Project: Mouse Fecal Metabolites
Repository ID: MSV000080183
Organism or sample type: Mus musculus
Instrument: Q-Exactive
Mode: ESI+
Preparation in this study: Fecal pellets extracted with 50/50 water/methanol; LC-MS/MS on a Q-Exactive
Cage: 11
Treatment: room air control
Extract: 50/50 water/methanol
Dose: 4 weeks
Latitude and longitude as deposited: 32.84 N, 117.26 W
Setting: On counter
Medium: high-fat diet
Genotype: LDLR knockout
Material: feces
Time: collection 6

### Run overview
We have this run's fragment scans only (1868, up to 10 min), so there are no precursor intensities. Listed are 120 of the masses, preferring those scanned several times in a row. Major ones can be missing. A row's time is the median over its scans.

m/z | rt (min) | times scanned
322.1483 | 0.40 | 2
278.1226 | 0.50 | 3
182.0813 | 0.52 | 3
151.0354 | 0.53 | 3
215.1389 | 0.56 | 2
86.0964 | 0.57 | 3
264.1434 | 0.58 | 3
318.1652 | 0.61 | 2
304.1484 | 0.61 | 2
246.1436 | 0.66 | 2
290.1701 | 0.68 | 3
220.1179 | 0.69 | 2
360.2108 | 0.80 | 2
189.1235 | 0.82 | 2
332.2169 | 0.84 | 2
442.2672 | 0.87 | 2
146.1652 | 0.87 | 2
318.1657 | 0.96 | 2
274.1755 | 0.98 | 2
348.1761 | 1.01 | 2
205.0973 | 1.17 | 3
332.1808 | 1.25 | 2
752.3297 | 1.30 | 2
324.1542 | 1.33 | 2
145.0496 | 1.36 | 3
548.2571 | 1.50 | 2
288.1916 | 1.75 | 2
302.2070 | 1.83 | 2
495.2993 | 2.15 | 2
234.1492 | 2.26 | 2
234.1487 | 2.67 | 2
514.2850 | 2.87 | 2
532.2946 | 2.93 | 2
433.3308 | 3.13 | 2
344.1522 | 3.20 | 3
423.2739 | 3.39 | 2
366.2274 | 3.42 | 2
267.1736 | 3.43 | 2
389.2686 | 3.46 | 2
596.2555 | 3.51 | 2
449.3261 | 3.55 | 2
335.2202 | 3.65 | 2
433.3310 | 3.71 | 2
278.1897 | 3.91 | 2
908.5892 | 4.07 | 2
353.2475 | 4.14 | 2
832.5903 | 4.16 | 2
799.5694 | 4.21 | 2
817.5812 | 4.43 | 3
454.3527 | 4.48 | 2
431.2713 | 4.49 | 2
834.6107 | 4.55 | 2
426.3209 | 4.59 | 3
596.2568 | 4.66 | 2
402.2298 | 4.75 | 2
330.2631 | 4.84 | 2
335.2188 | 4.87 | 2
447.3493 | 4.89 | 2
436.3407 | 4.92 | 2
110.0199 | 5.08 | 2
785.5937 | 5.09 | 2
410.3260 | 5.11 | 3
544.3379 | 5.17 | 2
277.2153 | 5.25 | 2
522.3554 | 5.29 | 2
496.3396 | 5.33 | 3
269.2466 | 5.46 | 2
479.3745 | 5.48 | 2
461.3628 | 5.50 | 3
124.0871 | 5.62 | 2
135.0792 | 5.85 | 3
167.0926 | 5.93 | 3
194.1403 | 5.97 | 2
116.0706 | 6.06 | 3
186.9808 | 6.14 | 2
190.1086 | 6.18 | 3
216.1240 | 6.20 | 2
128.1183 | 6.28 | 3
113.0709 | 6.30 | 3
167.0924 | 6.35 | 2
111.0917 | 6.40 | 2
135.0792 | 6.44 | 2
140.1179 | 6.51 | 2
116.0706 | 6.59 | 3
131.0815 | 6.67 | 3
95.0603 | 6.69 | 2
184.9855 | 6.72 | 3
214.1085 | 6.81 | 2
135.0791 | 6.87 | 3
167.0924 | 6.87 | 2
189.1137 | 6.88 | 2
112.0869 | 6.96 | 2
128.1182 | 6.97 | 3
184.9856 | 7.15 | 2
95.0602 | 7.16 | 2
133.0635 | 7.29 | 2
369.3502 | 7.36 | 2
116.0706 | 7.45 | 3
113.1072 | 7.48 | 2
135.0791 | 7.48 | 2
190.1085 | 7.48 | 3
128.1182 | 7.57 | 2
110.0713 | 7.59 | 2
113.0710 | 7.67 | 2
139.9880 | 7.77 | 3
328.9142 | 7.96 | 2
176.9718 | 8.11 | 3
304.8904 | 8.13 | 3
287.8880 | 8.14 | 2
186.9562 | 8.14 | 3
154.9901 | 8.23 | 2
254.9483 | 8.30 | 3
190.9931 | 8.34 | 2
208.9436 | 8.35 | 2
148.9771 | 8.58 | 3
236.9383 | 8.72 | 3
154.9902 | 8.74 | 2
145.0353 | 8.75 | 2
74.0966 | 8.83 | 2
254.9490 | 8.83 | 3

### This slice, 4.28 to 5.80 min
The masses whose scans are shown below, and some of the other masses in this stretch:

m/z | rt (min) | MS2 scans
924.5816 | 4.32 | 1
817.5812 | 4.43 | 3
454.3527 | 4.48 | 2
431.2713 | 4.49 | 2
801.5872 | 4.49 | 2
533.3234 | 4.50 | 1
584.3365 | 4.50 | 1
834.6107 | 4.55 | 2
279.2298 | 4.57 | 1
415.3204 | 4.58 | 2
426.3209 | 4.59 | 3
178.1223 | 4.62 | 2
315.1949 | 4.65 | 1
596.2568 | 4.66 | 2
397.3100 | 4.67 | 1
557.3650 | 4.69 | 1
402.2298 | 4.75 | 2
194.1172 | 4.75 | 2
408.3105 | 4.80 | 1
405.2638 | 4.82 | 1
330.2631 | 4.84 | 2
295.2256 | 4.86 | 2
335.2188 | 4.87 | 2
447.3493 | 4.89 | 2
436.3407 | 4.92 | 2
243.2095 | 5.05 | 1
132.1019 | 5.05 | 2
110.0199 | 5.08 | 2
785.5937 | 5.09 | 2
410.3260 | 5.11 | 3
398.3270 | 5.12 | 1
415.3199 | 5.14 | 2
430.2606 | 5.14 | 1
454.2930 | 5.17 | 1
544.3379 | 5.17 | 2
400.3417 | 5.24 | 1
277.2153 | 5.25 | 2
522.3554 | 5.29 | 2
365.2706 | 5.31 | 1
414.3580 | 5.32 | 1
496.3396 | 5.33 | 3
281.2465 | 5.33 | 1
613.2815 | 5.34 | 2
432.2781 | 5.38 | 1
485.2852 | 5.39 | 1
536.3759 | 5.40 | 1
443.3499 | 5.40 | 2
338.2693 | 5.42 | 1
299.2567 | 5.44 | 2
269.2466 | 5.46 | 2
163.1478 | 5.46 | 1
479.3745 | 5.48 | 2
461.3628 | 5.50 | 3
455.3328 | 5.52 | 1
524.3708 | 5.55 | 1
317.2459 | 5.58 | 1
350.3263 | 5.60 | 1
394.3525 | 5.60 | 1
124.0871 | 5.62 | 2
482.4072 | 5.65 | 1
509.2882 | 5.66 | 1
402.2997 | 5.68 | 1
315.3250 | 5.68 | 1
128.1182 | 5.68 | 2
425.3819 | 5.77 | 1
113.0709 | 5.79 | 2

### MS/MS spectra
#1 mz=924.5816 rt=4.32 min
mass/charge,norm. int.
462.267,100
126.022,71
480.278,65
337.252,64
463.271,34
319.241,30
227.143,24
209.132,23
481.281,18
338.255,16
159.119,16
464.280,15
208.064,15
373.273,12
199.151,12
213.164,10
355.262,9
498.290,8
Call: Unassigned.

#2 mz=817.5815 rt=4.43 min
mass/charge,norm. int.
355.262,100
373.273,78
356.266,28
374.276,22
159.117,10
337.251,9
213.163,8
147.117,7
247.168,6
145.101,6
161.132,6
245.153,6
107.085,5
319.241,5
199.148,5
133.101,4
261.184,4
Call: Composition C48H81O10+; not identified further. Likely class: Steroids and steroid derivatives.
Peak assignments:
107.085 = C8H11+
133.101 = C10H13+
145.101 = C11H13+
147.117 = C11H15+
159.117 = C12H15+
161.132 = C12H17+
199.148 = C15H19+
213.163 = C16H21+
245.153 = C16H21O2+
247.168 = C16H23O2+
261.184 = C17H25O2+
319.241 = C24H31+
337.251 = C24H33O+
355.262 = C24H35O2+
373.273 = C24H37O3+

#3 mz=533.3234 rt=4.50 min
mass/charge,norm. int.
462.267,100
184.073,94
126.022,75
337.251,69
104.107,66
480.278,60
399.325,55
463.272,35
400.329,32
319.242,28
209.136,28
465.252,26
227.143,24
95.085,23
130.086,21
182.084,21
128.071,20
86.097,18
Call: Small ions: 104.107 C5H14NO+, 95.085 C7H11+, 86.097 C5H12N+. Possible markers: 104.107 (choline). Ranked ion formulas (unconfirmed): C26H49N2O7S+ 0.17.

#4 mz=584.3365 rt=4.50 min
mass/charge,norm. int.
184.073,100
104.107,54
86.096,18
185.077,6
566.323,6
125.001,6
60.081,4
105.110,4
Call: Tentatively the lipid LPC 22:6;O (C30H50NO8P, [M+H]+).
Peak assignments:
60.081 = C3H10N+
86.096 = C5H12N+
104.107 = C5H14NO+
184.073 = C5H15NO4P+
566.323 = C30H49NO7P+ (loss of H2O)

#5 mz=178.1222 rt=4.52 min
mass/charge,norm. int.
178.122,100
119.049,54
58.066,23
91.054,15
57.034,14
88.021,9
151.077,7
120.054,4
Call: Composition C11H16NO+; not identified further.
Peak assignments:
57.034 = C3H5O+
58.066 = C3H8N+
91.054 = C7H7+ (loss of C4H9NO)
119.049 = C8H7O+ (loss of C3H9N)
178.122 = C11H16NO+ (precursor)
Ranked candidates for C11H16NO [M]+:
(3-formylphenyl)methyl-trimethylazanium, C[N+](C)(C)Cc1cccc(C=O)c1 (28%)
(2-formylphenyl)methyl-trimethylazanium, C[N+](C)(C)Cc1ccccc1C=O (27%)
trimethyl(phenacyl)azanium, C[N+](C)(C)CC(=O)c1ccccc1 (16%)
(4-formylphenyl)methyl-trimethylazanium, C[N+](C)(C)Cc1ccc(C=O)cc1 (4%)
something else (25%)

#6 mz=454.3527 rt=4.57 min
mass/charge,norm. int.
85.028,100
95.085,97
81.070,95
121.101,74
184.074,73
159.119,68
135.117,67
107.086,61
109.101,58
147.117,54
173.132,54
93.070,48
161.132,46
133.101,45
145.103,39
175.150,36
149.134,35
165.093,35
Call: acylcarnitine; CAR 19:2;O; C26H47NO5; [M+H]+. The places of the oxygens and of any double bond are not determined.
Peak assignments:
81.070 = C6H9+
85.028 = C4H5O2+
93.070 = C7H9+
95.085 = C7H11+
107.086 = C8H11+
109.101 = C8H13+
121.101 = C9H13+
133.101 = C10H13+
135.117 = C10H15+
147.117 = C11H15+
161.132 = C12H17+
173.132 = C13H17+

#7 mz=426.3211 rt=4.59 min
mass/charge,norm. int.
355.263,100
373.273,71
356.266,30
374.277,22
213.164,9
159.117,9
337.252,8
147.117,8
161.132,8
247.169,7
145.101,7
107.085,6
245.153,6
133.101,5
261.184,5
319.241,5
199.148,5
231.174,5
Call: Putatively cholic acid (C24H40O5, [M+NH4]+): CC(CCC(=O)O)C1CCC2C3C(O)CC4CC(O)CCC4(C)C3CC(O)C12C.
Peak assignments:
107.085 = C8H11+
133.101 = C10H13+
145.101 = C11H13+
147.117 = C11H15+
159.117 = C12H15+
161.132 = C12H17+
199.148 = C15H19+
213.164 = C16H21+
337.252 = C24H33O+
355.263 = C24H35O2+
373.273 = C24H37O3+ (loss of 2 H2O + NH3)

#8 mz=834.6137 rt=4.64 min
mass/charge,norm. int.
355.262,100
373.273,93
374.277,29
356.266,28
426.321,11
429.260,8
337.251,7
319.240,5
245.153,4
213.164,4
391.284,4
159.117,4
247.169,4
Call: Elutes with scan 7, and together they fit one molecule, C24H40O5, as [M+NH4]+ there and [2M+NH4]+ here. Formula C24H40O5, ion [2M+NH4]+. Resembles cholic acid (CC(CCC(=O)O)C1CCC2C3C(O)CC4CC(O)CCC4(C)C3CC(O)C12C) but not peak for peak; possibly an isomer.
Peak assignments:
213.164 = C16H21+
245.153 = C16H21O2+
319.240 = C24H31+
337.251 = C24H33O+
355.262 = C24H35O2+
373.273 = C24H37O3+
391.284 = C24H39O4+
426.321 = C24H44NO5+

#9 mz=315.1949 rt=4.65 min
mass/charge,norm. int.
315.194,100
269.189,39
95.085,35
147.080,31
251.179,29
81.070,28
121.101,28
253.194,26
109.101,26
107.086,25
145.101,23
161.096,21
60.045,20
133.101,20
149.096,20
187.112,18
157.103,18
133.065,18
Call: Composition C20H27O3+; not identified further.
Peak assignments:
81.070 = C6H9+
95.085 = C7H11+
107.086 = C8H11+
109.101 = C8H13+
121.101 = C9H13+
133.065 = C9H9O+
133.101 = C10H13+
145.101 = C11H13+
147.080 = C10H11O+
149.096 = C10H13O+
161.096 = C11H13O+
187.112 = C13H15O+
251.179 = C19H23+ (loss of CH2O2 + H2O)
253.194 = C19H25+ (loss of CH2O3)
269.189 = C19H25O+ (loss of CH2O2)
315.194 = C20H27O3+ (precursor)

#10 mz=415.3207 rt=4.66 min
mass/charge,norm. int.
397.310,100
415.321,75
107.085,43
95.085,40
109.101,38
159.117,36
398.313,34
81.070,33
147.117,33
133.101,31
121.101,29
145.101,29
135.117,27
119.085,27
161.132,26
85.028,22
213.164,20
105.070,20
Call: Composition C27H43O3+; not identified further. Likely class: Steroids and steroid derivatives.
Peak assignments:
81.070 = C6H9+
85.028 = C4H5O2+
95.085 = C7H11+
105.070 = C8H9+
107.085 = C8H11+
109.101 = C8H13+
119.085 = C9H11+
121.101 = C9H13+
133.101 = C10H13+
135.117 = C10H15+
145.101 = C11H13+
147.117 = C11H15+
159.117 = C12H15+
161.132 = C12H17+
213.164 = C16H21+
397.310 = C27H41O2+ (loss of H2O)
415.321 = C27H43O3+ (precursor)

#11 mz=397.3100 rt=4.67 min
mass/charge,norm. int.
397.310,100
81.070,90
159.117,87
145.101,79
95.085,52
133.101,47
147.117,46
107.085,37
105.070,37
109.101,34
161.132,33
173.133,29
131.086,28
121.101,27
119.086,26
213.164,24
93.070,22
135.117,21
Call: Composition C27H41O2+; not identified further.
Peak assignments:
81.070 = C6H9+
93.070 = C7H9+
95.085 = C7H11+
105.070 = C8H9+
107.085 = C8H11+
109.101 = C8H13+
119.086 = C9H11+
121.101 = C9H13+
131.086 = C10H11+
133.101 = C10H13+
135.117 = C10H15+
145.101 = C11H13+
147.117 = C11H15+
159.117 = C12H15+
161.132 = C12H17+
173.133 = C13H17+
213.164 = C16H21+
397.310 = C27H41O2+ (precursor)

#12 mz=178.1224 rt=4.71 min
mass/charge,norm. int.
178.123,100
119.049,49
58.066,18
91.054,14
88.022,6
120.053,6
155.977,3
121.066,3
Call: Composition C11H16NO+; not identified further.
Peak assignments:
58.066 = C3H8N+
91.054 = C7H7+ (loss of C4H9NO)
119.049 = C8H7O+ (loss of C3H9N)
178.123 = C11H16NO+ (precursor)
Ranked candidates for C11H16NO [M]+:
(3-formylphenyl)methyl-trimethylazanium, C[N+](C)(C)Cc1cccc(C=O)c1 (28%)
(2-formylphenyl)methyl-trimethylazanium, C[N+](C)(C)Cc1ccccc1C=O (27%)
trimethyl(phenacyl)azanium, C[N+](C)(C)CC(=O)c1ccccc1 (16%)
(4-formylphenyl)methyl-trimethylazanium, C[N+](C)(C)Cc1ccc(C=O)cc1 (4%)
something else (25%)

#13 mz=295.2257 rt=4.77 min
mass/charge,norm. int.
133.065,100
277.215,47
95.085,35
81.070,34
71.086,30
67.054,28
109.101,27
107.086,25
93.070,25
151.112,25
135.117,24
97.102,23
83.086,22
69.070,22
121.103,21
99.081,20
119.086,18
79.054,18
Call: Ion C18H31O3+, likely [M+H]+ of C18H30O3; structure open.
Peak assignments:
67.054 = C5H7+
69.070 = C5H9+
71.086 = C5H11+
79.054 = C6H7+
81.070 = C6H9+
83.086 = C6H11+
93.070 = C7H9+
95.085 = C7H11+
97.102 = C7H13+
99.081 = C6H11O+
107.086 = C8H11+
109.101 = C8H13+
119.086 = C9H11+
133.065 = C9H9O+
135.117 = C10H15+
151.112 = C10H15O+
277.215 = C18H29O2+ (loss of H2O)

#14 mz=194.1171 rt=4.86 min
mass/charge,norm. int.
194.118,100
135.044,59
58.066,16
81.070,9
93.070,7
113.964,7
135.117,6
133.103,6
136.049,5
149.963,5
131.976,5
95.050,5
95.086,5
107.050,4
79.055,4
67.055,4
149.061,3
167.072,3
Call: Composition C11H16NO2+; not identified further.
Peak assignments:
58.066 = C3H8N+
67.055 = C5H7+
79.055 = C6H7+
81.070 = C6H9+
93.070 = C7H9+
95.050 = C6H7O+ (loss of C5H9NO)
95.086 = C7H11+ (loss of C4H5NO2)
107.050 = C7H7O+ (loss of C4H9NO)
135.044 = C8H7O2+ (loss of C3H9N)
135.117 = C10H15+ (loss of CHNO2)
194.118 = C11H16NO2+ (precursor)

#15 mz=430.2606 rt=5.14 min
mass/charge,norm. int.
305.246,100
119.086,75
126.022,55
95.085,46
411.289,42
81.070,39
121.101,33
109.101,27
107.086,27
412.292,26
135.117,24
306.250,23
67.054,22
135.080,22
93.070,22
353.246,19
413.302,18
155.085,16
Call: Tentative composition C22H40NO5S+.
Peak assignments:
67.054 = C5H7+
81.070 = C6H9+
93.070 = C7H9+
95.085 = C7H11+
107.086 = C8H11+
109.101 = C8H13+
119.086 = C9H11+
121.101 = C9H13+
126.022 = C2H8NO3S+
135.080 = C9H11O+
135.117 = C10H15+
155.085 = C12H11+
305.246 = C20H33O2+

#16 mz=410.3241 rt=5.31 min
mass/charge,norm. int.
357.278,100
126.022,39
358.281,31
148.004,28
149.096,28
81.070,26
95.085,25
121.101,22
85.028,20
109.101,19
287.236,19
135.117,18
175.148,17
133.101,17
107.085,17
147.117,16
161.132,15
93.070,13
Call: Tentative composition C24H44NO4+.
Peak assignments:
81.070 = C6H9+
85.028 = C4H5O2+
93.070 = C7H9+
95.085 = C7H11+
107.085 = C8H11+
109.101 = C8H13+
121.101 = C9H13+
133.101 = C10H13+
135.117 = C10H15+
147.117 = C11H15+
149.096 = C10H13O+
161.132 = C12H17+
175.148 = C13H19+
357.278 = C24H37O2+ (loss of 2 H2O + NH3)
Ranked candidates for C24H40O4 [M+NH4]+:
Hyodeoxycholic acid, CC(CCC(=O)O)C1CCC2C3CC(O)C4CC(O)CCC4(C)C3CCC12C (7%)
Deoxycholic acid, CC(CCC(=O)O)C1CCC2C3CCC4CC(O)CCC4(C)C3CC(O)C12C (4%)
something else (89%)

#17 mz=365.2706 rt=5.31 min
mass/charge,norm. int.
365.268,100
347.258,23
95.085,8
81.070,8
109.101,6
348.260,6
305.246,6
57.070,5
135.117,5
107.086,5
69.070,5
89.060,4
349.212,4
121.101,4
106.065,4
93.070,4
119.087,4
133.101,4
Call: Composition C22H37O4+; not identified further.
Peak assignments:
57.070 = C4H9+
69.070 = C5H9+
81.070 = C6H9+
93.070 = C7H9+
95.085 = C7H11+
107.086 = C8H11+
109.101 = C8H13+
119.087 = C9H11+
121.101 = C9H13+
133.101 = C10H13+
135.117 = C10H15+
305.246 = C20H33O2+ (loss of C2H4O2)
347.258 = C22H35O3+ (loss of H2O)
365.268 = C22H37O4+ (precursor)

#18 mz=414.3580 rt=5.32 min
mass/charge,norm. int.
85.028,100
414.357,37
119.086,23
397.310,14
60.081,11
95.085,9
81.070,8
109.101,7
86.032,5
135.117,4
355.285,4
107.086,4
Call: Lipid: CAR 17:0 (C24H47NO4, [M+H]+).
Peak assignments:
60.081 = C3H10N+
81.070 = C6H9+
85.028 = C4H5O2+
95.085 = C7H11+
107.086 = C8H11+
109.101 = C8H13+
119.086 = C9H11+
135.117 = C10H15+
355.285 = C21H39O4+ (loss of C3H9N)
414.357 = C24H48NO4+ (precursor)

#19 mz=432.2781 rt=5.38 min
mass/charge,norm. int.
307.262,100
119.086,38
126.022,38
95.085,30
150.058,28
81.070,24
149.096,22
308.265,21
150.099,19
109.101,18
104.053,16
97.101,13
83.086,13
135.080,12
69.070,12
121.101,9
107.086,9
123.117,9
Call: Ion C22H42NO5S+, likely [M+H]+ of C22H41NO5S; structure open.
Peak assignments:
69.070 = C5H9+
81.070 = C6H9+
83.086 = C6H11+
95.085 = C7H11+
97.101 = C7H13+
104.053 = C4H10NS+
107.086 = C8H11+
109.101 = C8H13+
119.086 = C9H11+
121.101 = C9H13+
123.117 = C9H15+
126.022 = C2H8NO3S+
135.080 = C9H11O+
149.096 = C10H13O+
150.058 = C5H12NO2S+
307.262 = C20H35O2+

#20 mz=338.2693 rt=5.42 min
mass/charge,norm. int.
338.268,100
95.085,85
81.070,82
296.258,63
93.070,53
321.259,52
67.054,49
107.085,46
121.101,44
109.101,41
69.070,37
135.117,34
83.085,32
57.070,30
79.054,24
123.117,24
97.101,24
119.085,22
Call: Composition C20H36NO3+; not identified further.
Peak assignments:
57.070 = C4H9+
67.054 = C5H7+
69.070 = C5H9+
79.054 = C6H7+
81.070 = C6H9+
83.085 = C6H11+
93.070 = C7H9+
95.085 = C7H11+
97.101 = C7H13+
107.085 = C8H11+
109.101 = C8H13+
119.085 = C9H11+
121.101 = C9H13+
123.117 = C9H15+
135.117 = C10H15+
296.258 = C18H34NO2+ (loss of C2H2O)
338.268 = C20H36NO3+ (precursor)

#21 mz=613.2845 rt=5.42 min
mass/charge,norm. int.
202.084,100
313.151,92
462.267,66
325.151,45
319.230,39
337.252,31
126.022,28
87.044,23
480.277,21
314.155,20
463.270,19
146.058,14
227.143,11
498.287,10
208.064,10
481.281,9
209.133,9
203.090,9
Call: [M+NH4]+ of C26H45NO10S2; a weak lead is 3-Sulfocholyltaurine, CC(CCC(=O)NCCS(=O)(=O)O)C1CCC2C3C(O)CC4CC(OS(=O)(=O)O)CCC4(C)C3CC(O)C12C or something close to it. A better scan would help confirm this.
Peak assignments:
87.044 = C4H7O2+
126.022 = C2H8NO3S+
208.064 = C7H14NO4S+
227.143 = C16H19O+
319.230 = C17H35O3S+
Ranked candidates for C26H45NO10S2 [M+NH4]+:
3-Sulfocholyltaurine, CC(CCC(=O)NCCS(=O)(=O)O)C1CCC2C3C(O)CC4CC(OS(=O)(=O)O)CCC4(C)C3CC(O)C12C (12%)
CC(CCC(=O)NCCS(=O)(=O)O)C1CCC2C3C(OS(=O)(=O)O)CC4CC(O)CCC4(C)C3CC(O)C12C (7%)
something else (81%)

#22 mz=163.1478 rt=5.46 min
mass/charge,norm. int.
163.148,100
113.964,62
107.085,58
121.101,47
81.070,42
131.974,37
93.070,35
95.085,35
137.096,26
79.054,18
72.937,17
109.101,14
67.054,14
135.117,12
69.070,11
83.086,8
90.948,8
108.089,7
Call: Composition C12H19+; not identified further. May be an in-source fragment.
Peak assignments:
67.054 = C5H7+ (loss of C7H12)
69.070 = C5H9+ (loss of C7H10)
79.054 = C6H7+ (loss of C6H12)
81.070 = C6H9+ (loss of C6H10)
83.086 = C6H11+ (loss of C6H8)
93.070 = C7H9+ (loss of C5H10)
95.085 = C7H11+ (loss of C5H8)
107.085 = C8H11+ (loss of C4H8)
109.101 = C8H13+ (loss of C4H6)
121.101 = C9H13+ (loss of C3H6)
135.117 = C10H15+ (loss of C2H4)
163.148 = C12H19+ (precursor)

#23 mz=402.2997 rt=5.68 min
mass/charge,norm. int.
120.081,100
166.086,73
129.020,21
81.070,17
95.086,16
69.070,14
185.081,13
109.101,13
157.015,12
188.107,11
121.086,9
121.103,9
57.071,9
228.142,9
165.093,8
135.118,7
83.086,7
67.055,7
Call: Composition C25H40NO3+; not identified further. A better scan would help confirm this.
Peak assignments:
57.071 = C4H9+
67.055 = C5H7+
69.070 = C5H9+
81.070 = C6H9+
83.086 = C6H11+
95.086 = C7H11+
109.101 = C8H13+
120.081 = C8H10N+
166.086 = C9H12NO2+
188.107 = C12H14NO+

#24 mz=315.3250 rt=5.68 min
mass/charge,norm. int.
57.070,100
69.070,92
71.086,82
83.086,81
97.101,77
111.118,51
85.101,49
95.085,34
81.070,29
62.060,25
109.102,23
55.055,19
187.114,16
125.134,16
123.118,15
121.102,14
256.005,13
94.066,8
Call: Tentative composition C20H43O2+.
Peak assignments:
55.055 = C4H7+
57.070 = C4H9+
69.070 = C5H9+
71.086 = C5H11+
81.070 = C6H9+
83.086 = C6H11+
85.101 = C6H13+
95.085 = C7H11+
97.101 = C7H13+
109.102 = C8H13+
111.118 = C8H15+

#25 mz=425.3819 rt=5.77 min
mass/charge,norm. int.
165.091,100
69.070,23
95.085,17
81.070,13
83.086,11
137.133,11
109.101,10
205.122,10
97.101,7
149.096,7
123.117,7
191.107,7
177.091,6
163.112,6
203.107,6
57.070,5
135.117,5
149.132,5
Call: Small ions: 137.133 C10H17+, 123.117 C9H15+, 109.101 C8H13+, 97.101 C7H13+, 95.085 C7H11+, 83.086 C6H11+, 81.070 C6H9+, 69.070 C5H9+, 57.070 C4H9+.

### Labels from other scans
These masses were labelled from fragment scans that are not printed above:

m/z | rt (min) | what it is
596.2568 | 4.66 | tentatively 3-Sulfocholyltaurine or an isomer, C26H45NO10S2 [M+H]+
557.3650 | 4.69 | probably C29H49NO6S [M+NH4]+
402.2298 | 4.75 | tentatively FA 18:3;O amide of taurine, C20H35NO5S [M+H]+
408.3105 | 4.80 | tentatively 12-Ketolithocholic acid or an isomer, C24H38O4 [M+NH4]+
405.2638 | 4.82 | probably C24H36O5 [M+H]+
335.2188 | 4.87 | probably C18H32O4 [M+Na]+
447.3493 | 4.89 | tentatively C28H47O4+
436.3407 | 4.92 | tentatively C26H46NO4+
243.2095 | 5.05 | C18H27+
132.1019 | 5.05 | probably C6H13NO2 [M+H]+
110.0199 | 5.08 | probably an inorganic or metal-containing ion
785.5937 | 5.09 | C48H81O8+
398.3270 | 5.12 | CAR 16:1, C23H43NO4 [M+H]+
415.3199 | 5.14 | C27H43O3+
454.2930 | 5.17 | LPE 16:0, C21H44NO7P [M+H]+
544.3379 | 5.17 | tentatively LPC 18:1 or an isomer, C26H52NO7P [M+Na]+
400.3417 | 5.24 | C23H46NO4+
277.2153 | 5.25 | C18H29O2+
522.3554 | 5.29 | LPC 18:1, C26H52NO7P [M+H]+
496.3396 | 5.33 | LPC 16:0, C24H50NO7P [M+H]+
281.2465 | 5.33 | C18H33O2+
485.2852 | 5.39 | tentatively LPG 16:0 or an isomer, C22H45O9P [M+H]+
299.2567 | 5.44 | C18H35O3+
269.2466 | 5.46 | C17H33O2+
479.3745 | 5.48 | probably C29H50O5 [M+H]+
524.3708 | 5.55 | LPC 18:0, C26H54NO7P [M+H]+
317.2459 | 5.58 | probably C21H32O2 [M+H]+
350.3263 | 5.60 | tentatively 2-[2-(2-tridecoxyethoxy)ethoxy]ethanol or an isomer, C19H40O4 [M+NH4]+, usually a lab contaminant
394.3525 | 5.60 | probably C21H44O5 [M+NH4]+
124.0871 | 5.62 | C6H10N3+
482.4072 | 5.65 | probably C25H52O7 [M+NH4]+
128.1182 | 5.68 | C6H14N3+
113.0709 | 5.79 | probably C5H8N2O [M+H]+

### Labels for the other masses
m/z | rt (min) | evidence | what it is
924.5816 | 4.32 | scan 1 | unknown
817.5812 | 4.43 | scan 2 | C48H81O10+
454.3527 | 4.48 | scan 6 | CAR 19:2;O, C26H47NO5 [M+H]+
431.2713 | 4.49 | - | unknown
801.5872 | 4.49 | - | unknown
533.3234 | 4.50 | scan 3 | unknown
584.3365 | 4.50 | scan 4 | tentatively LPC 22:6;O, C30H50NO8P [M+H]+
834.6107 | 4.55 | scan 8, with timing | probably [2M+NH4]+ of the molecule that gives 426.3209 (putatively cholic acid)
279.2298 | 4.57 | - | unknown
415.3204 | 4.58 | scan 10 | C27H43O3+
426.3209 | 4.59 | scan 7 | putatively cholic acid, C24H40O5 [M+NH4]+
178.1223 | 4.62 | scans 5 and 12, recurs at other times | C11H16NO+ (perhaps background, or a peak's tail)
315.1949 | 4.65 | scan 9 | C20H27O3+
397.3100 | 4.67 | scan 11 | C27H41O2+
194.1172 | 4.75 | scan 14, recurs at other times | C11H16NO2+ (perhaps background, or a peak's tail)
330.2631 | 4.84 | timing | probably [M+NH4]+ of the molecule that gives 335.2188 (C18H32O4)
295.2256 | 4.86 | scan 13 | probably C18H30O3 [M+H]+
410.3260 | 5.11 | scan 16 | tentatively C24H44NO4+
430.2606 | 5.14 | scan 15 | tentatively C22H40NO5S+
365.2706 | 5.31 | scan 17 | C22H37O4+
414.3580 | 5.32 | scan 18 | CAR 17:0, C24H47NO4 [M+H]+
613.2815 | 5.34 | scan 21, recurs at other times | tentatively 3-Sulfocholyltaurine or an isomer, C26H45NO10S2 [M+NH4]+ (perhaps background, or a peak's tail)
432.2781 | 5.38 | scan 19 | probably C22H41NO5S [M+H]+
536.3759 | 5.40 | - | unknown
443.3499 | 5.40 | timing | probably [M+H-2H2O]+ of the molecule that gives 479.3745 (C29H50O5)
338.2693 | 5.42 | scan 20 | C20H36NO3+
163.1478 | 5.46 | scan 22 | C12H19+
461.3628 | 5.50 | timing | probably [M+H-H2O]+ of the molecule that gives 479.3745 (C29H50O5)
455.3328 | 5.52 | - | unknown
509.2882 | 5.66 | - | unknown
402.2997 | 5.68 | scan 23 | probably C25H40NO3+
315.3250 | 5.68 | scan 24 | tentatively C20H43O2+
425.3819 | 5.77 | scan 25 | unknown

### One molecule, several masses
- At 4.59 min, 2 masses probably come from one molecule, putatively cholic acid (C24H40O5): 426.3209 [M+NH4]+ and 834.6107 [2M+NH4]+.
- At 4.87 min, 2 masses probably come from one molecule, C18H32O4: 335.2188 [M+Na]+ and 330.2631 [M+NH4]+.
- At 5.48 min, 3 masses probably come from one molecule, C29H50O5: 479.3745 [M+H]+, 461.3628 [M+H-H2O]+ and 443.3499 [M+H-2H2O]+.